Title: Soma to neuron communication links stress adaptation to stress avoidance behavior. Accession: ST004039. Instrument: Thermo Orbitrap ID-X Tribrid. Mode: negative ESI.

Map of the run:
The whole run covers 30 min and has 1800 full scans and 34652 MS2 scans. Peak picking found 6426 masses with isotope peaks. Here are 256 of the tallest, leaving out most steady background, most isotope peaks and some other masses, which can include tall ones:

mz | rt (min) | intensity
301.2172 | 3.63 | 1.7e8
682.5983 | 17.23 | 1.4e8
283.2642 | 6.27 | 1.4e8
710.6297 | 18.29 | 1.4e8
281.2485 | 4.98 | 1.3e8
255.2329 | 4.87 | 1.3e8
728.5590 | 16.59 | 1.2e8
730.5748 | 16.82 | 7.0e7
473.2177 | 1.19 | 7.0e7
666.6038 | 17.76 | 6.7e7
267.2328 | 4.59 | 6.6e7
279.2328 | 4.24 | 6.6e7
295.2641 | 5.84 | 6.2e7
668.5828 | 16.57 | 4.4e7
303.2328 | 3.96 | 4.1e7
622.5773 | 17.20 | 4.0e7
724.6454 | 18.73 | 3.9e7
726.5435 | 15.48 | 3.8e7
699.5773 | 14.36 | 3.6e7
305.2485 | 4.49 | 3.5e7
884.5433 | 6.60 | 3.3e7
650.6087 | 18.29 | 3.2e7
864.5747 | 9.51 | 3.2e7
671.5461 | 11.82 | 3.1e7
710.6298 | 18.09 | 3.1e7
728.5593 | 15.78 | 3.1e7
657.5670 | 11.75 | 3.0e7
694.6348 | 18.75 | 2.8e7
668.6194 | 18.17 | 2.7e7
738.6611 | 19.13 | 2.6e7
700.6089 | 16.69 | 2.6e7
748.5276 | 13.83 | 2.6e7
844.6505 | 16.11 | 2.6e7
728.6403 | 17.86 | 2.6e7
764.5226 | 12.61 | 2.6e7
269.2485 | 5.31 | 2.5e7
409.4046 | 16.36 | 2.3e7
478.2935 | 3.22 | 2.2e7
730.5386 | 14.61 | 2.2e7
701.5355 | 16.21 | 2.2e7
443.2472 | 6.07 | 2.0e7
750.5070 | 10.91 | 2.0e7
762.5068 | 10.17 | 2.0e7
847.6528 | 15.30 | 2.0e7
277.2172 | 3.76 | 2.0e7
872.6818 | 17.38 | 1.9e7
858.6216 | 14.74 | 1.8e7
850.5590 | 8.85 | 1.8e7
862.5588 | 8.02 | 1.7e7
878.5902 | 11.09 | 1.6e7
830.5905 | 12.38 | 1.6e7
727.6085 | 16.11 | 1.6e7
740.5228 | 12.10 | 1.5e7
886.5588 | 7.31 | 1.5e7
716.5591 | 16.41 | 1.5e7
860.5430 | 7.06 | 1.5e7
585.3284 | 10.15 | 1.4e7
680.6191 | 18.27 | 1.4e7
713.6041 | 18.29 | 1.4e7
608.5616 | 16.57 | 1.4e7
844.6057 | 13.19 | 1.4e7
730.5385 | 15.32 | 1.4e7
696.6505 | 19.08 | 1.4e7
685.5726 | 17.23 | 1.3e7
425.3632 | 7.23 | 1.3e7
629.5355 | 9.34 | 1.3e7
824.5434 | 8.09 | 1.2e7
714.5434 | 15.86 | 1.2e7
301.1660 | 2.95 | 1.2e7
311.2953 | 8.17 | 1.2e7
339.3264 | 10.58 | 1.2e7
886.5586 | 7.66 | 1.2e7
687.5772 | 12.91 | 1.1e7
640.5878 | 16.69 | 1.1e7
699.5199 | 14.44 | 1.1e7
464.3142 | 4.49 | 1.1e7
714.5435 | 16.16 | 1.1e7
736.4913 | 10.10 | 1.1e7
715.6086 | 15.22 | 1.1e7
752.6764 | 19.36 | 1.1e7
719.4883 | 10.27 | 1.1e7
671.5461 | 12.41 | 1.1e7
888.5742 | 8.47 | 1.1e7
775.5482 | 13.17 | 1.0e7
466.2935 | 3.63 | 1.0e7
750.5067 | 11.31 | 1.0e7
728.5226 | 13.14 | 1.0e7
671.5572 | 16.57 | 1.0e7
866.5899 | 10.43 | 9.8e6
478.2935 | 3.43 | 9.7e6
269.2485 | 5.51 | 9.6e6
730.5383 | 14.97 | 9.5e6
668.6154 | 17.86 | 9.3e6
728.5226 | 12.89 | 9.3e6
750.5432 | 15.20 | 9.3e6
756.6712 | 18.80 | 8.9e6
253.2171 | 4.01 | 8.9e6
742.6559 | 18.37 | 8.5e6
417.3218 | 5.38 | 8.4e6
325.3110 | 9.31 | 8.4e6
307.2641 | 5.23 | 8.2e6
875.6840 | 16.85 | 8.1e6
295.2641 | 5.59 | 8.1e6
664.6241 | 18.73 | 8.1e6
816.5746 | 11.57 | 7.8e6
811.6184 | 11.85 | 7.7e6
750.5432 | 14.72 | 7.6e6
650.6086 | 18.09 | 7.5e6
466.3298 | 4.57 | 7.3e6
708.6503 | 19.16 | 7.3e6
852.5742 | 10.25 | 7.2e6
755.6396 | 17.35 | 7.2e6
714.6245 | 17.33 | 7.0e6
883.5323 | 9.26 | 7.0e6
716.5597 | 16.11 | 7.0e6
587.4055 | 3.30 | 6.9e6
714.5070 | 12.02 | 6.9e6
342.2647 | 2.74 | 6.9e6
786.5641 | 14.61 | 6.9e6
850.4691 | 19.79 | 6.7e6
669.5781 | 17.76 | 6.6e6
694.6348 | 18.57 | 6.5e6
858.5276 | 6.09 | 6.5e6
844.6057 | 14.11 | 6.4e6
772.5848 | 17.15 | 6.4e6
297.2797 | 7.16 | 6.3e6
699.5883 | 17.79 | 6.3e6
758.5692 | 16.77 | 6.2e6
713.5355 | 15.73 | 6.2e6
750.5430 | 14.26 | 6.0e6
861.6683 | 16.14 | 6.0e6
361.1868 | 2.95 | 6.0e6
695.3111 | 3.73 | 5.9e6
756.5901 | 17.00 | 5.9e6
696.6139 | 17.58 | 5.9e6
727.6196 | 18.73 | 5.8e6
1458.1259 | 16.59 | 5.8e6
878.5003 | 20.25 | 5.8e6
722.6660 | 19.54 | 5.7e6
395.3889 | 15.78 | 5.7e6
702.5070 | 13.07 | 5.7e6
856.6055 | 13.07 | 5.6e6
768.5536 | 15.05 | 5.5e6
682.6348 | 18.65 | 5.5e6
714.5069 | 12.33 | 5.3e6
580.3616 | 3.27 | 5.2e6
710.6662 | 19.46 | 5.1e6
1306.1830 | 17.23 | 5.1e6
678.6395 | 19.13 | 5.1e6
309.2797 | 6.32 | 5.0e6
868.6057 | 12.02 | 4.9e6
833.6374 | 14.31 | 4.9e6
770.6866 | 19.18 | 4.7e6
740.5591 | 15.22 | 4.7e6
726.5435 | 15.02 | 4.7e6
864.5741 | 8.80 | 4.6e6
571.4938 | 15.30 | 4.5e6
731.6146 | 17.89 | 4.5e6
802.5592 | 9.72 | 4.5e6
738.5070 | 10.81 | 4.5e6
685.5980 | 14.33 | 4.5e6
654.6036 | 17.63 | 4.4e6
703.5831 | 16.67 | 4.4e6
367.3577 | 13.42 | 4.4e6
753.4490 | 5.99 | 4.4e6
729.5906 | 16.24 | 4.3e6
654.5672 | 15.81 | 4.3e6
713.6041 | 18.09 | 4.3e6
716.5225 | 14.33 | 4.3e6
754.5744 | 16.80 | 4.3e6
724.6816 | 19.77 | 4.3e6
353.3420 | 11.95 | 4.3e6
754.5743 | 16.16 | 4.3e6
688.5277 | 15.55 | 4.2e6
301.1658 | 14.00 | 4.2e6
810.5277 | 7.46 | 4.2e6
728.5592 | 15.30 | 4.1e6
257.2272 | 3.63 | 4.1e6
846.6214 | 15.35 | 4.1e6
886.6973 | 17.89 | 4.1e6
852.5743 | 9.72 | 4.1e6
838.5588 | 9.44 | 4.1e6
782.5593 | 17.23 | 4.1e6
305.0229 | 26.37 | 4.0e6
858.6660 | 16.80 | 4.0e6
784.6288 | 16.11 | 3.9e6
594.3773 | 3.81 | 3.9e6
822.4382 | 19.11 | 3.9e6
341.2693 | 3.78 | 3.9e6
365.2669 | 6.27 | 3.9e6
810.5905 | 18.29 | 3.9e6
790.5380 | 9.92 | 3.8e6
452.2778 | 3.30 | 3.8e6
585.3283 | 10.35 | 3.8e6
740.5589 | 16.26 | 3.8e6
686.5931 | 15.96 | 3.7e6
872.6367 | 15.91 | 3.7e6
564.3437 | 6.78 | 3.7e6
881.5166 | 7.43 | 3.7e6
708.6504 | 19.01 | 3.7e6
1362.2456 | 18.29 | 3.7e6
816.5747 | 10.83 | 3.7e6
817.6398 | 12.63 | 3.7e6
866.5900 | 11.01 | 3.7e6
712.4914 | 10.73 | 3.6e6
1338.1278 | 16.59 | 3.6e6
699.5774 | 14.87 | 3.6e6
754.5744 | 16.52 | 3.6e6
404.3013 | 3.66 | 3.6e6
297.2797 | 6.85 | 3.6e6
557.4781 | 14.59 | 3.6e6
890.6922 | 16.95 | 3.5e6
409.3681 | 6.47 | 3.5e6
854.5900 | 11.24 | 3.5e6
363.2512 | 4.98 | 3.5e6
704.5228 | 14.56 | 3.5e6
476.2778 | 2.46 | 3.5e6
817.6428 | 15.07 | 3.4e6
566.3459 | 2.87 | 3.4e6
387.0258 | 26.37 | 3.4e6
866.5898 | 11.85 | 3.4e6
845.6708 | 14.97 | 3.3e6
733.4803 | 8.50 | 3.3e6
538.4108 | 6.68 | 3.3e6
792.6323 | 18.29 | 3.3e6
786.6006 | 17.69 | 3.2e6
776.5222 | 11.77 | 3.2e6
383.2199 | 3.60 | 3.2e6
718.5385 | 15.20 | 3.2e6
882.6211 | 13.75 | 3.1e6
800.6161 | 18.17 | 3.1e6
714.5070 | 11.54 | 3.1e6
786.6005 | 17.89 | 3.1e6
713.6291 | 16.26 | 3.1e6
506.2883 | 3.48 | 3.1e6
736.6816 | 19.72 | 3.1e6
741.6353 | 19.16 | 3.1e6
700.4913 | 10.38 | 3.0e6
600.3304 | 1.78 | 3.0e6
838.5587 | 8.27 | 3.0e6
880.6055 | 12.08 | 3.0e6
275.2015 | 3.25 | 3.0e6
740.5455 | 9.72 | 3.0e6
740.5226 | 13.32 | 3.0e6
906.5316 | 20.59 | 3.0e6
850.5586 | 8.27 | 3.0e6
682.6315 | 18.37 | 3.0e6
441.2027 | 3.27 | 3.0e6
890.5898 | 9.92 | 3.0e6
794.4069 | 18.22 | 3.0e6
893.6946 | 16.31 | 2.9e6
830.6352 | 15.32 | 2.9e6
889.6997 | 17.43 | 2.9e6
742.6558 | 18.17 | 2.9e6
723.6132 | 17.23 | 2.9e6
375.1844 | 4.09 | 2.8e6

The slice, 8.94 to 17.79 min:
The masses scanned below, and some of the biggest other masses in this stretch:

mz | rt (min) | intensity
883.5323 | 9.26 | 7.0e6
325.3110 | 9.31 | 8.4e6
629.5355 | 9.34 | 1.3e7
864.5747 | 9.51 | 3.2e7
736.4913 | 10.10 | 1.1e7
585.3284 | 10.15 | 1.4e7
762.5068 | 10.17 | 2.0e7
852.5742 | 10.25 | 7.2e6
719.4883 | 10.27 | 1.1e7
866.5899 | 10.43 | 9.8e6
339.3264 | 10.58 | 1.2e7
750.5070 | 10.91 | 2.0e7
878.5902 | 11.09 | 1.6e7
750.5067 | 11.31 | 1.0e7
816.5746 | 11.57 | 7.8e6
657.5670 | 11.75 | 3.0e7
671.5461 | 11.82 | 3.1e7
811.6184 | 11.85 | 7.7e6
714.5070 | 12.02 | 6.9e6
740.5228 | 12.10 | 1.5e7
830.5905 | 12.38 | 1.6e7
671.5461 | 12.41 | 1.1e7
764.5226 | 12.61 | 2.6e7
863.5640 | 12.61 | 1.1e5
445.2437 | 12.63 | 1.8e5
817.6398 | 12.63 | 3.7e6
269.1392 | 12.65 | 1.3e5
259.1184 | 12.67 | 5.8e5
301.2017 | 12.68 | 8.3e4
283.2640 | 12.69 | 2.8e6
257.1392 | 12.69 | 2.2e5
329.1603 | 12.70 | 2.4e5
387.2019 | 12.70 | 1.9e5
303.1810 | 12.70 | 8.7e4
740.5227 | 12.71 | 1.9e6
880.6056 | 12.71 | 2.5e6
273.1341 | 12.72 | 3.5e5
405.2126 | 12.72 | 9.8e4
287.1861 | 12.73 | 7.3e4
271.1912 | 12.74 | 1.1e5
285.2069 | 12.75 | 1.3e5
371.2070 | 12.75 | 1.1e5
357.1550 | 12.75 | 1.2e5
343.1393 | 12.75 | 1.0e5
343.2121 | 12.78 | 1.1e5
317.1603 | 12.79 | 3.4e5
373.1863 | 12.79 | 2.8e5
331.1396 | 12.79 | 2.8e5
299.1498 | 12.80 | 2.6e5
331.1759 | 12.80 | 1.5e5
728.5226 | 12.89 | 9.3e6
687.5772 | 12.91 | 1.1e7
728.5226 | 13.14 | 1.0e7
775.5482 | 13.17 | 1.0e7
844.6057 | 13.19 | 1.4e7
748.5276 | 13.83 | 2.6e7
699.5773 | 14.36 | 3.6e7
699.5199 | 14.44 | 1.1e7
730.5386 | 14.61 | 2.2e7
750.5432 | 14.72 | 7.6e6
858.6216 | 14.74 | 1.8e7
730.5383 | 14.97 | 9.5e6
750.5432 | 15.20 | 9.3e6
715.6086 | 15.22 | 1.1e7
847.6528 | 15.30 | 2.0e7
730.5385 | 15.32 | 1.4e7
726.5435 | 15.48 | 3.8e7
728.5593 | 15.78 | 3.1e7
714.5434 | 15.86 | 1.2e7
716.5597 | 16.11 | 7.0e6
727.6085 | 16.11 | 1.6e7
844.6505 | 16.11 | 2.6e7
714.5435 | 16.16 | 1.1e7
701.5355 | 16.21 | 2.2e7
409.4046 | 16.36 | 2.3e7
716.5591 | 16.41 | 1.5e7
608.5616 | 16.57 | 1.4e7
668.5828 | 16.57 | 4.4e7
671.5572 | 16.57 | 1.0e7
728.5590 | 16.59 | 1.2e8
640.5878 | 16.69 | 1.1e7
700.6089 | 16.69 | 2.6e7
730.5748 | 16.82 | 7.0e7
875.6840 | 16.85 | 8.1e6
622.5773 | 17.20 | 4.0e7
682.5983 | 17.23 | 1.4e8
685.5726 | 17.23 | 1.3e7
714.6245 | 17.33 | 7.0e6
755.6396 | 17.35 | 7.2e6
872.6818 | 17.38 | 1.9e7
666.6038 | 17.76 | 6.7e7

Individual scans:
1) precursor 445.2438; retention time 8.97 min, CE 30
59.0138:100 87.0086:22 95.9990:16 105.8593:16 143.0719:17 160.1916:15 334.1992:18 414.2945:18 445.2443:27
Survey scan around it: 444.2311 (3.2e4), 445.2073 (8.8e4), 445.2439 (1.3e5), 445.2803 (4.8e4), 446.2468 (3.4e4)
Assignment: Tentative composition C22H37O9-. A better scan would help confirm this. The spectrum may be mixed.
Peak assignments:
59.0138 C2H3O2-
87.0086 C3H3O3-
143.0719 C7H11O3-
445.2443 C22H37O9- precursor

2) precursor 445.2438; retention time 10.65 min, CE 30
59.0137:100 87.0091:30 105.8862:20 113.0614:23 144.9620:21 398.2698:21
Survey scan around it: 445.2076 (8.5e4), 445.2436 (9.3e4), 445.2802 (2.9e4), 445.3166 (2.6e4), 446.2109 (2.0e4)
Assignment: Tentative composition C22H37O9-. The spectrum may be mixed.
Peak assignments:
59.0137 C2H3O2-
87.0091 C3H3O3-
113.0614 C6H9O2-

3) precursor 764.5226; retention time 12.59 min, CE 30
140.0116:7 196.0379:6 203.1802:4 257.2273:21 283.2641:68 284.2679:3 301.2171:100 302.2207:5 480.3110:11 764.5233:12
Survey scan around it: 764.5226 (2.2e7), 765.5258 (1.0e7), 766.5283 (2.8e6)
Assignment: Lipid: PE 18:0_20:5 (C43H76NO8P, [M-H]-).
Peak assignments:
140.0116 C2H7NO4P-
196.0379 C5H11NO5P-
257.2273 C19H29-
283.2641 C18H35O2-
301.2171 C20H29O2-
764.5233 C43H75NO8P- precursor

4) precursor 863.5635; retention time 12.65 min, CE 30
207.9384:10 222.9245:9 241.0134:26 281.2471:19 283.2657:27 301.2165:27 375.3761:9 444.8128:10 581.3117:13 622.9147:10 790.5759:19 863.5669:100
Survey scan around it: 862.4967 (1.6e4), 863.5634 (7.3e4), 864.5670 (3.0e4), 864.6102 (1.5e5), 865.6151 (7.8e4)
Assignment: Tentative composition C45H84O13P-.

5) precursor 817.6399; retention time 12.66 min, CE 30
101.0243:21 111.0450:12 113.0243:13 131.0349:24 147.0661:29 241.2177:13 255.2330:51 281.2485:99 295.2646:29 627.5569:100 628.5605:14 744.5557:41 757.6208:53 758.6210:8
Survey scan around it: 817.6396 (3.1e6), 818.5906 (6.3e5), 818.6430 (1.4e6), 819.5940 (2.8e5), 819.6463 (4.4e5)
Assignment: sphingomyelin; SM 39:1;O2; C44H89N2O6P; [M+HCOO]-.
Peak assignments:
101.0243 C4H5O3-
111.0450 C6H7O2-
113.0243 C5H5O3-
131.0349 C5H7O4-
147.0661 C6H11O4-
241.2177 C15H29O2-
255.2330 C16H31O2-
281.2485 C18H33O2-
295.2646 C19H35O2-
744.5557 C41H79NO8P-
757.6208 C43H86N2O6P-

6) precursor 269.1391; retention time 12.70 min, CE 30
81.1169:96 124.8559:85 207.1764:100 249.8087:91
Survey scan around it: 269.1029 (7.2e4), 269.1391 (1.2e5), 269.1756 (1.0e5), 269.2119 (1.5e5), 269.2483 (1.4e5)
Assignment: Tentative composition C14H21O5-. A better scan would help confirm this. The spectrum may be mixed.

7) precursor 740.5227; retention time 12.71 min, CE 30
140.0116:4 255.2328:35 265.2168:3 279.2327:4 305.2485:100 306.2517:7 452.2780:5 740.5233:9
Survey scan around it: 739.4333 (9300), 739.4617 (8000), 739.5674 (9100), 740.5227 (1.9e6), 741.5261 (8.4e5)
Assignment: Lipid: PE 16:0_20:3 (C41H76NO8P, [M-H]-).
Peak assignments:
140.0116 C2H7NO4P-
255.2328 C16H31O2-
279.2327 C18H31O2-
305.2485 C20H33O2-
452.2780 C21H43NO7P-
740.5233 C41H75NO8P- precursor

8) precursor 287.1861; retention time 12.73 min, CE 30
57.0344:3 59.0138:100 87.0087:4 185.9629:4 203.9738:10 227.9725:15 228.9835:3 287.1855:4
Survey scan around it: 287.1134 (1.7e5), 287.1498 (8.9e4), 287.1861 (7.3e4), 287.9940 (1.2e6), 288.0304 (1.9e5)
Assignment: Composition C15H27O5-; not identified further. Another ion of the same compound would help confirm this.
Peak assignments:
59.0138 C2H3O2-
87.0087 C3H3O3-
287.1855 C15H27O5- precursor

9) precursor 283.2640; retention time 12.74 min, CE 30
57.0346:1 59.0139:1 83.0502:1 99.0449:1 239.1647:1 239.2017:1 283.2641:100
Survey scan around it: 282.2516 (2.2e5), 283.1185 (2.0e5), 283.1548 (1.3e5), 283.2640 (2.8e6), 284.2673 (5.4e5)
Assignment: Composition C18H35O2-; not identified further. Possibly formed in the source.
Peak assignments:
57.0346 C3H5O-
59.0139 C2H3O2-
83.0502 C5H7O-
99.0449 C5H7O2-
239.2017 C15H27O2-
283.2641 C18H35O2- precursor

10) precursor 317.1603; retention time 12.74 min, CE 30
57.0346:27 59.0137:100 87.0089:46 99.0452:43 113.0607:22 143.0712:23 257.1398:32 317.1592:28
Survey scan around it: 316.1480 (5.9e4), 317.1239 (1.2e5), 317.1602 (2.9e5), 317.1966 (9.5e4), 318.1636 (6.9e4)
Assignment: Composition C15H25O7-; not identified further.
Peak assignments:
57.0346 C3H5O-
59.0137 C2H3O2-
87.0089 C3H3O3-
99.0452 C5H7O2-
113.0607 C6H9O2-
143.0712 C7H11O3-
257.1398 C13H21O5-
317.1592 C15H25O7- precursor

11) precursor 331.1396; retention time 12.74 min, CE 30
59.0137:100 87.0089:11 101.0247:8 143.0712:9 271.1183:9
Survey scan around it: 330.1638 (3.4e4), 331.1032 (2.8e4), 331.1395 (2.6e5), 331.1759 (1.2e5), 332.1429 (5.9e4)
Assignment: Composition C15H23O8-; not identified further.
Peak assignments:
59.0137 C2H3O2-
87.0089 C3H3O3-
101.0247 C4H5O3-
143.0712 C7H11O3-
271.1183 C13H19O6-

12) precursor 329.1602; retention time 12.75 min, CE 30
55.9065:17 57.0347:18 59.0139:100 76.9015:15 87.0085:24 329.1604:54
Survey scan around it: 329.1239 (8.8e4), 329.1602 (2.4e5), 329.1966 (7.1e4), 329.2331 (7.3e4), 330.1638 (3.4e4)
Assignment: Tentative composition C16H25O7-.
Peak assignments:
57.0347 C3H5O-
59.0139 C2H3O2-
87.0085 C3H3O3-
329.1604 C16H25O7- precursor

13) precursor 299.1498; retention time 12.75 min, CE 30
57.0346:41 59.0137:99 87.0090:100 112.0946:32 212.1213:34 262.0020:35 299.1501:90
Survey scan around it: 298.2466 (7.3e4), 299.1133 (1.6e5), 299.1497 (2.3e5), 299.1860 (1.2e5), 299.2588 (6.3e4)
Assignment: Composition C15H23O6-; not identified further.
Peak assignments:
57.0346 C3H5O-
59.0137 C2H3O2-
87.0090 C3H3O3-
299.1501 C15H23O6- precursor

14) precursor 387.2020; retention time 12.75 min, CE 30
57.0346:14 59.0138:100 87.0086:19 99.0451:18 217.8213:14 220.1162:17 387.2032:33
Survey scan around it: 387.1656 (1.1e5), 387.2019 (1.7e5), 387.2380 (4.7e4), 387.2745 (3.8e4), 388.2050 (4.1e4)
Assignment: Composition C19H31O8-; not identified further.
Peak assignments:
57.0346 C3H5O-
59.0138 C2H3O2-
87.0086 C3H3O3-
99.0451 C5H7O2-
387.2032 C19H31O8- precursor

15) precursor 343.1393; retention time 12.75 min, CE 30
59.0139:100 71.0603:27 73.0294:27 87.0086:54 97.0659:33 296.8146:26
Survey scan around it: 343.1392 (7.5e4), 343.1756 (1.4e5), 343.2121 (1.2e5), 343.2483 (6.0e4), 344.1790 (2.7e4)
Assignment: Composition C16H23O8-; not identified further.
Peak assignments:
59.0139 C2H3O2-
73.0294 C3H5O2-
87.0086 C3H3O3-
97.0659 C6H9O-

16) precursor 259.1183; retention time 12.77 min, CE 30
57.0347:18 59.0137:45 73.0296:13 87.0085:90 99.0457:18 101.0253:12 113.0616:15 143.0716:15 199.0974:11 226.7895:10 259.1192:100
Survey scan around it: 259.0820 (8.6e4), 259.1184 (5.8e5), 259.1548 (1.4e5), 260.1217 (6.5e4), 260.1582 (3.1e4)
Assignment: Composition C12H19O6-; not identified further.
Peak assignments:
57.0347 C3H5O-
59.0137 C2H3O2-
73.0296 C3H5O2-
87.0085 C3H3O3-
99.0457 C5H7O2-
101.0253 C4H5O3-
113.0616 C6H9O2-
143.0716 C7H11O3-
199.0974 C10H15O4-
259.1192 C12H19O6- precursor

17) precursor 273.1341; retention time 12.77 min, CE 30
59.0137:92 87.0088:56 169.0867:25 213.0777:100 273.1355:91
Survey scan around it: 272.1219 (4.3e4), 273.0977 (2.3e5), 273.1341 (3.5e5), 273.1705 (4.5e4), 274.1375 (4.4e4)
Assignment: Composition C13H21O6-; not identified further.
Peak assignments:
59.0137 C2H3O2-
87.0088 C3H3O3-
169.0867 C9H13O3-
213.0777 C10H13O5-
273.1355 C13H21O6- precursor

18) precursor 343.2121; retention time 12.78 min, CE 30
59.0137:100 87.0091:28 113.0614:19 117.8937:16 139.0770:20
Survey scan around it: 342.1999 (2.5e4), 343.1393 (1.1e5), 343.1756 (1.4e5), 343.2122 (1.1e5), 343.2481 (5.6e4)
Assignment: Composition C18H31O6-; not identified further.
Peak assignments:
59.0137 C2H3O2-
87.0091 C3H3O3-
113.0614 C6H9O2-
139.0770 C8H11O2-

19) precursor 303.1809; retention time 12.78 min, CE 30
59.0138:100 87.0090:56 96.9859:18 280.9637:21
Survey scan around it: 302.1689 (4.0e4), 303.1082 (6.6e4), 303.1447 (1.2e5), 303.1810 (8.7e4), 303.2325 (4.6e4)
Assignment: Composition C15H27O6-; not identified further.
Peak assignments:
59.0138 C2H3O2-
87.0090 C3H3O3-

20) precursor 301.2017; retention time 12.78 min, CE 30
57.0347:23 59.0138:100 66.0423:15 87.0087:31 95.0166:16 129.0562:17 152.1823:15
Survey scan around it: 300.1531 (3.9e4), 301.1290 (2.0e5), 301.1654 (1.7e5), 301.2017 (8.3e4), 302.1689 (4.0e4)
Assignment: Composition C16H29O5-; not identified further.
Peak assignments:
57.0347 C3H5O-
59.0138 C2H3O2-
87.0087 C3H3O3-
129.0562 C6H9O3-

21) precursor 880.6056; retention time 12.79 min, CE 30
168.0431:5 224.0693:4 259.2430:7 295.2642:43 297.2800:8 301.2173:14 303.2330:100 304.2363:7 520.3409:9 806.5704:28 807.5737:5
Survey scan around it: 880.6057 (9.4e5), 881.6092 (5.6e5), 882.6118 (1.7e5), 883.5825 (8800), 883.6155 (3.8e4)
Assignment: Lipid: PC 19:1_20:4 (C47H84NO8P, [M+CH3COO]-).
Peak assignments:
168.0431 C4H11NO4P-
259.2430 C19H31-
295.2642 C19H35O2-
297.2800 C19H37O2-
301.2173 C20H29O2-
303.2330 C20H31O2-
520.3409 C26H51NO7P-
806.5704 C46H81NO8P-

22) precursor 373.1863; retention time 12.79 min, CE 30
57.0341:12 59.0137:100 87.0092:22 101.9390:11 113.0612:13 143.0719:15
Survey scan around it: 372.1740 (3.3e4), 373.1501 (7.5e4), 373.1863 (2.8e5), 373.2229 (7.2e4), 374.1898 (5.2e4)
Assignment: Composition C18H29O8-; not identified further.
Peak assignments:
57.0341 C3H5O-
59.0137 C2H3O2-
87.0092 C3H3O3-
113.0612 C6H9O2-
143.0719 C7H11O3-

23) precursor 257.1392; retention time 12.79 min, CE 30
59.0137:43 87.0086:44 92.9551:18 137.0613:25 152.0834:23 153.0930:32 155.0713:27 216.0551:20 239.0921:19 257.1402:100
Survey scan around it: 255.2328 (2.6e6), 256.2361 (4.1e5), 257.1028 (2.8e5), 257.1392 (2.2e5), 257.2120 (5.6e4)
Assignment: Composition C13H21O5-; not identified further.
Peak assignments:
59.0137 C2H3O2-
87.0086 C3H3O3-
137.0613 C8H9O2-
152.0834 C9H12O2-•
153.0930 C9H13O2-
155.0713 C8H11O3-
257.1402 C13H21O5- precursor

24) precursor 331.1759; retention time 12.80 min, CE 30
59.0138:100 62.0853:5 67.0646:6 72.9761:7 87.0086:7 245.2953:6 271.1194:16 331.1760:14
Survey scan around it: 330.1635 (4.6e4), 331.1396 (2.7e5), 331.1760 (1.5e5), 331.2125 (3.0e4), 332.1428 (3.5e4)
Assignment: Composition C16H27O7-; not identified further.
Peak assignments:
59.0138 C2H3O2-
87.0086 C3H3O3-
271.1194 C13H19O6-
331.1760 C16H27O7- precursor

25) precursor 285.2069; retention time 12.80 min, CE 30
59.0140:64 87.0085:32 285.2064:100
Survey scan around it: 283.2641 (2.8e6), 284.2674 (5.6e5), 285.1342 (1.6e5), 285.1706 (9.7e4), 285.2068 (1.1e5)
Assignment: Composition C16H29O4-; not identified further.
Peak assignments:
59.0140 C2H3O2-
87.0085 C3H3O3-
285.2064 C16H29O4- precursor

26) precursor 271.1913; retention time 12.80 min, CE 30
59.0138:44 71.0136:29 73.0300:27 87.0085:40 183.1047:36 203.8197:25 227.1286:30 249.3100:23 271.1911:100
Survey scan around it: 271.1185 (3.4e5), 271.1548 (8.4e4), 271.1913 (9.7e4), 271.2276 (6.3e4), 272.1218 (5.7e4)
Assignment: Composition C15H27O4-; not identified further.
Peak assignments:
59.0138 C2H3O2-
71.0136 C3H3O2-
73.0300 C3H5O2-
87.0085 C3H3O3-
227.1286 C12H19O4-
271.1911 C15H27O4- precursor

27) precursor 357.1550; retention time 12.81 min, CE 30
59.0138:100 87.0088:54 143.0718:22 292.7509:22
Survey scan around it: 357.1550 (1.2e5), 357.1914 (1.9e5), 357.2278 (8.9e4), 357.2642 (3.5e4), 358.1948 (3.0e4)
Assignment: Composition C17H25O8-; not identified further.
Peak assignments:
59.0138 C2H3O2-
87.0088 C3H3O3-
143.0718 C7H11O3-

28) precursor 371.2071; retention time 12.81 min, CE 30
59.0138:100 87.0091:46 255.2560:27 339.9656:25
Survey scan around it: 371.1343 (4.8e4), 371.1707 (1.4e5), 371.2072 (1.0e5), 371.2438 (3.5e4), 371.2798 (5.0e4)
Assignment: Composition C19H31O7-; not identified further.
Peak assignments:
59.0138 C2H3O2-
87.0091 C3H3O3-

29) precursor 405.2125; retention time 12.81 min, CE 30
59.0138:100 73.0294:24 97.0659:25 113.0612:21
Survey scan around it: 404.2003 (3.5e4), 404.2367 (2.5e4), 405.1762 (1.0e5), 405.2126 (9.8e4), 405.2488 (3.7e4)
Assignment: Composition C19H33O9-; not identified further.
Peak assignments:
59.0138 C2H3O2-
73.0294 C3H5O2-
97.0659 C6H9O-
113.0612 C6H9O2-

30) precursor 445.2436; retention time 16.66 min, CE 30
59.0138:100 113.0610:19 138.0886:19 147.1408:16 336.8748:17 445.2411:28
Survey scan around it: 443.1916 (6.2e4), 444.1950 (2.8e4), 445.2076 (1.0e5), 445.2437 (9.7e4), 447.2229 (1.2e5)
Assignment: Tentative composition C22H37O9-. A better scan would help confirm this. The spectrum may be mixed.
Peak assignments:
59.0138 C2H3O2-
113.0610 C6H9O2-
445.2411 C22H37O9- precursor

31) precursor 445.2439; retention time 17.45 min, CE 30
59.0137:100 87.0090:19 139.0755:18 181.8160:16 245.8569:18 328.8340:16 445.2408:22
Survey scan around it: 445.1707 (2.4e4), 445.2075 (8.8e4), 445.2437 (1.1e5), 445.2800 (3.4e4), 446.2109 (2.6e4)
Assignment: Tentative composition C22H37O9-. A better scan would help confirm this. The spectrum may be mixed.
Peak assignments:
59.0137 C2H3O2-
87.0090 C3H3O3-
139.0755 C8H11O2-
445.2408 C22H37O9- precursor

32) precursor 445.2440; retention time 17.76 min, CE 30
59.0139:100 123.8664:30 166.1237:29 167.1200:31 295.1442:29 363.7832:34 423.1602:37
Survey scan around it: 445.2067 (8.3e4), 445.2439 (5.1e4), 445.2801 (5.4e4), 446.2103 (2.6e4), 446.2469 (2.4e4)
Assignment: Tentative composition C22H37O9-. A better scan would help confirm this. Some main peaks are unassigned, so the spectrum may be mixed. The spectrum may be mixed.

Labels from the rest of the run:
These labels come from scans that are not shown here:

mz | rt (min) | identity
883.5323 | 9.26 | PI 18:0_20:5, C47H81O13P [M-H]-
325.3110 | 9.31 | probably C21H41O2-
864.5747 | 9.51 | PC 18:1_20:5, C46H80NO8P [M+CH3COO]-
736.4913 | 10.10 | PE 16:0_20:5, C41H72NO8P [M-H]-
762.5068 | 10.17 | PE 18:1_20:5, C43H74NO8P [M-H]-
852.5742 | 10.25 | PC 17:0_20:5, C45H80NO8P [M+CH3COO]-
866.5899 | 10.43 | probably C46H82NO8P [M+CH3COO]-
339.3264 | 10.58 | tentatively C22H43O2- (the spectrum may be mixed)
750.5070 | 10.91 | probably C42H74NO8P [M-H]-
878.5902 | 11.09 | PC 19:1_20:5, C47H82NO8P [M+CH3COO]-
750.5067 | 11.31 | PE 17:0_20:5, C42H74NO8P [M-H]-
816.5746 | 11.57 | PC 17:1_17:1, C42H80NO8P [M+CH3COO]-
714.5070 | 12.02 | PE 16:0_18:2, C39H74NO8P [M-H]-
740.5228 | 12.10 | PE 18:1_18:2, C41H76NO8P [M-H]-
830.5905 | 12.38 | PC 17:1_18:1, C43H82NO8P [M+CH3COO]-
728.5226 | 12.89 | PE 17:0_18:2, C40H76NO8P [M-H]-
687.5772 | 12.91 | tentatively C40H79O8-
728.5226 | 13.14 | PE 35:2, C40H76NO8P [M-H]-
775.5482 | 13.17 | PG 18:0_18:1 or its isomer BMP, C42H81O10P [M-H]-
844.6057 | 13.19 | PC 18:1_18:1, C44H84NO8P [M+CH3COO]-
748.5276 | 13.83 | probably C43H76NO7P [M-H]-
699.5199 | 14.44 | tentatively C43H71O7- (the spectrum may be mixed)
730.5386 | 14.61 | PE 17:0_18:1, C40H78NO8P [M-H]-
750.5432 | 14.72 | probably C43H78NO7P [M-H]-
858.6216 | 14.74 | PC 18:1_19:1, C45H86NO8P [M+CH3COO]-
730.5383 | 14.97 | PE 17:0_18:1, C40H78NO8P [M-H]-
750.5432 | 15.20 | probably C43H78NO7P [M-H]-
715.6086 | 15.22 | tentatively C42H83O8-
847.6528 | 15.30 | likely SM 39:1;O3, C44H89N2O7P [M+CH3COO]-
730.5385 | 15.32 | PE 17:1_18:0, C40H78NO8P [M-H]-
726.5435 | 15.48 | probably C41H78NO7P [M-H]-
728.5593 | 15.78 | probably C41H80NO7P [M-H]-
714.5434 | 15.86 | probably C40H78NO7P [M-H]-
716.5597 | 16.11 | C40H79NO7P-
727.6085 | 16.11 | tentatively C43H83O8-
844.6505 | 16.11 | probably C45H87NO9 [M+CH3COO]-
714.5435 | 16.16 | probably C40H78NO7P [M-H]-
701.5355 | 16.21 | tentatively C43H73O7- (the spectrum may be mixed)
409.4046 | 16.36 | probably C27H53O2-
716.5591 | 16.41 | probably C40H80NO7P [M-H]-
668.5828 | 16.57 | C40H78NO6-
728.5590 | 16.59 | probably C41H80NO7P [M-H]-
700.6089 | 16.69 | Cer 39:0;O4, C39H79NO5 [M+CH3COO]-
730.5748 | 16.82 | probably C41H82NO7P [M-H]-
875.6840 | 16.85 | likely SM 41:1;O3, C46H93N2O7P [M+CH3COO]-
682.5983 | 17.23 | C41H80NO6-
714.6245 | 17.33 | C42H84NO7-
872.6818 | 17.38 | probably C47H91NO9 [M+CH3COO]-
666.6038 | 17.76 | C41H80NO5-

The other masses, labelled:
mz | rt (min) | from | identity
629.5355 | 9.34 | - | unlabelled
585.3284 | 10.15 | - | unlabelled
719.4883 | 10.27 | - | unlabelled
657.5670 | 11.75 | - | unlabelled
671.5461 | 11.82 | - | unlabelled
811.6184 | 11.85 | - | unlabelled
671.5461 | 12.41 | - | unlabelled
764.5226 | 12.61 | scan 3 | PE 18:0_20:5, C43H76NO8P [M-H]-
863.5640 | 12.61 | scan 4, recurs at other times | tentatively C45H84O13P- (perhaps background, or a peak's tail)
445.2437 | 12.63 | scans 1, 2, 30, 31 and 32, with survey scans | probably an isotope peak of 443.2470, and not the ion that its scan alone suggests
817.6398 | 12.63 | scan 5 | SM 39:1;O2, C44H89N2O6P [M+HCOO]-
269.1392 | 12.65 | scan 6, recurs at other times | tentatively C14H21O5- (the spectrum may be mixed) (perhaps background, or a peak's tail)
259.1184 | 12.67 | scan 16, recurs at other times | C12H19O6- (perhaps background, or a peak's tail)
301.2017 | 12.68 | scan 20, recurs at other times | C16H29O5- (perhaps background, or a peak's tail)
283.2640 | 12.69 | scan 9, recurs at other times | C18H35O2- (perhaps background, or a peak's tail)
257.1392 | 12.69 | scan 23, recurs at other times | C13H21O5- (perhaps background, or a peak's tail)
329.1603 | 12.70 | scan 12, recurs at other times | tentatively C16H25O7- (perhaps background, or a peak's tail)
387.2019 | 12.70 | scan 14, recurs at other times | C19H31O8- (perhaps background, or a peak's tail)
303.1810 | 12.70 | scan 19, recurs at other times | C15H27O6- (perhaps background, or a peak's tail)
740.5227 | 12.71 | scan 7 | PE 16:0_20:3, C41H76NO8P [M-H]-
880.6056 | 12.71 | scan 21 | PC 19:1_20:4, C47H84NO8P [M+CH3COO]-
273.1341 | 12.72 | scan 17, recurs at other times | C13H21O6- (perhaps background, or a peak's tail)
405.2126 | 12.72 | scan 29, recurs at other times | C19H33O9- (perhaps background, or a peak's tail)
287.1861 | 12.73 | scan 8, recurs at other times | probably C15H27O5- (perhaps background, or a peak's tail)
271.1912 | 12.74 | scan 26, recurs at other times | C15H27O4- (perhaps background, or a peak's tail)
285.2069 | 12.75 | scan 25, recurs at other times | C16H29O4- (perhaps background, or a peak's tail)
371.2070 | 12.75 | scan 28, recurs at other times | C19H31O7- (perhaps background, or a peak's tail)
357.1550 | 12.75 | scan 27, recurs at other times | C17H25O8- (perhaps background, or a peak's tail)
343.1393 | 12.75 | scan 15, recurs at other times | C16H23O8- (perhaps background, or a peak's tail)
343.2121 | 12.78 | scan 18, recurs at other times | C18H31O6- (perhaps background, or a peak's tail)
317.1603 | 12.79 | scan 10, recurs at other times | C15H25O7- (perhaps background, or a peak's tail)
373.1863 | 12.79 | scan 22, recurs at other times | C18H29O8- (perhaps background, or a peak's tail)
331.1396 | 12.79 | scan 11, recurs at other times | C15H23O8- (perhaps background, or a peak's tail)
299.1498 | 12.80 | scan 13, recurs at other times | C15H23O6- (perhaps background, or a peak's tail)
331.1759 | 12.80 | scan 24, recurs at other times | C16H27O7- (perhaps background, or a peak's tail)
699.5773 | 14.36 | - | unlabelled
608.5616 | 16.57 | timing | probably [M-H]- of the molecule that gives 668.5828 (C38H75NO4)
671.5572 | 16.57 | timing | probably [M+NO3]- of the molecule that gives 668.5828 (C38H75NO4)
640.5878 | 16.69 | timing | probably [M-H]- of the molecule that gives 700.6089 (Cer 39:0;O4)
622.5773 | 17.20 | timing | probably [M-H]- of the molecule that gives 682.5983 (C39H77NO4)
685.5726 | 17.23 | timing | probably [M+NO3]- of the molecule that gives 682.5983 (C39H77NO4)
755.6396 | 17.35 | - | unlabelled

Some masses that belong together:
- At 16.57 min, 3 masses probably come from one molecule, C38H75NO4: 668.5828 [M+CH3COO]-, 608.5616 [M-H]- and 671.5572 [M+NO3]-.
- At 16.69 min, 2 masses probably come from one molecule, Cer 39:0;O4 (C39H79NO5): 700.6089 [M+CH3COO]- and 640.5878 [M-H]-.
- At 17.23 min, 3 masses probably come from one molecule, C39H77NO4: 682.5983 [M+CH3COO]-, 622.5773 [M-H]- and 685.5726 [M+NO3]-.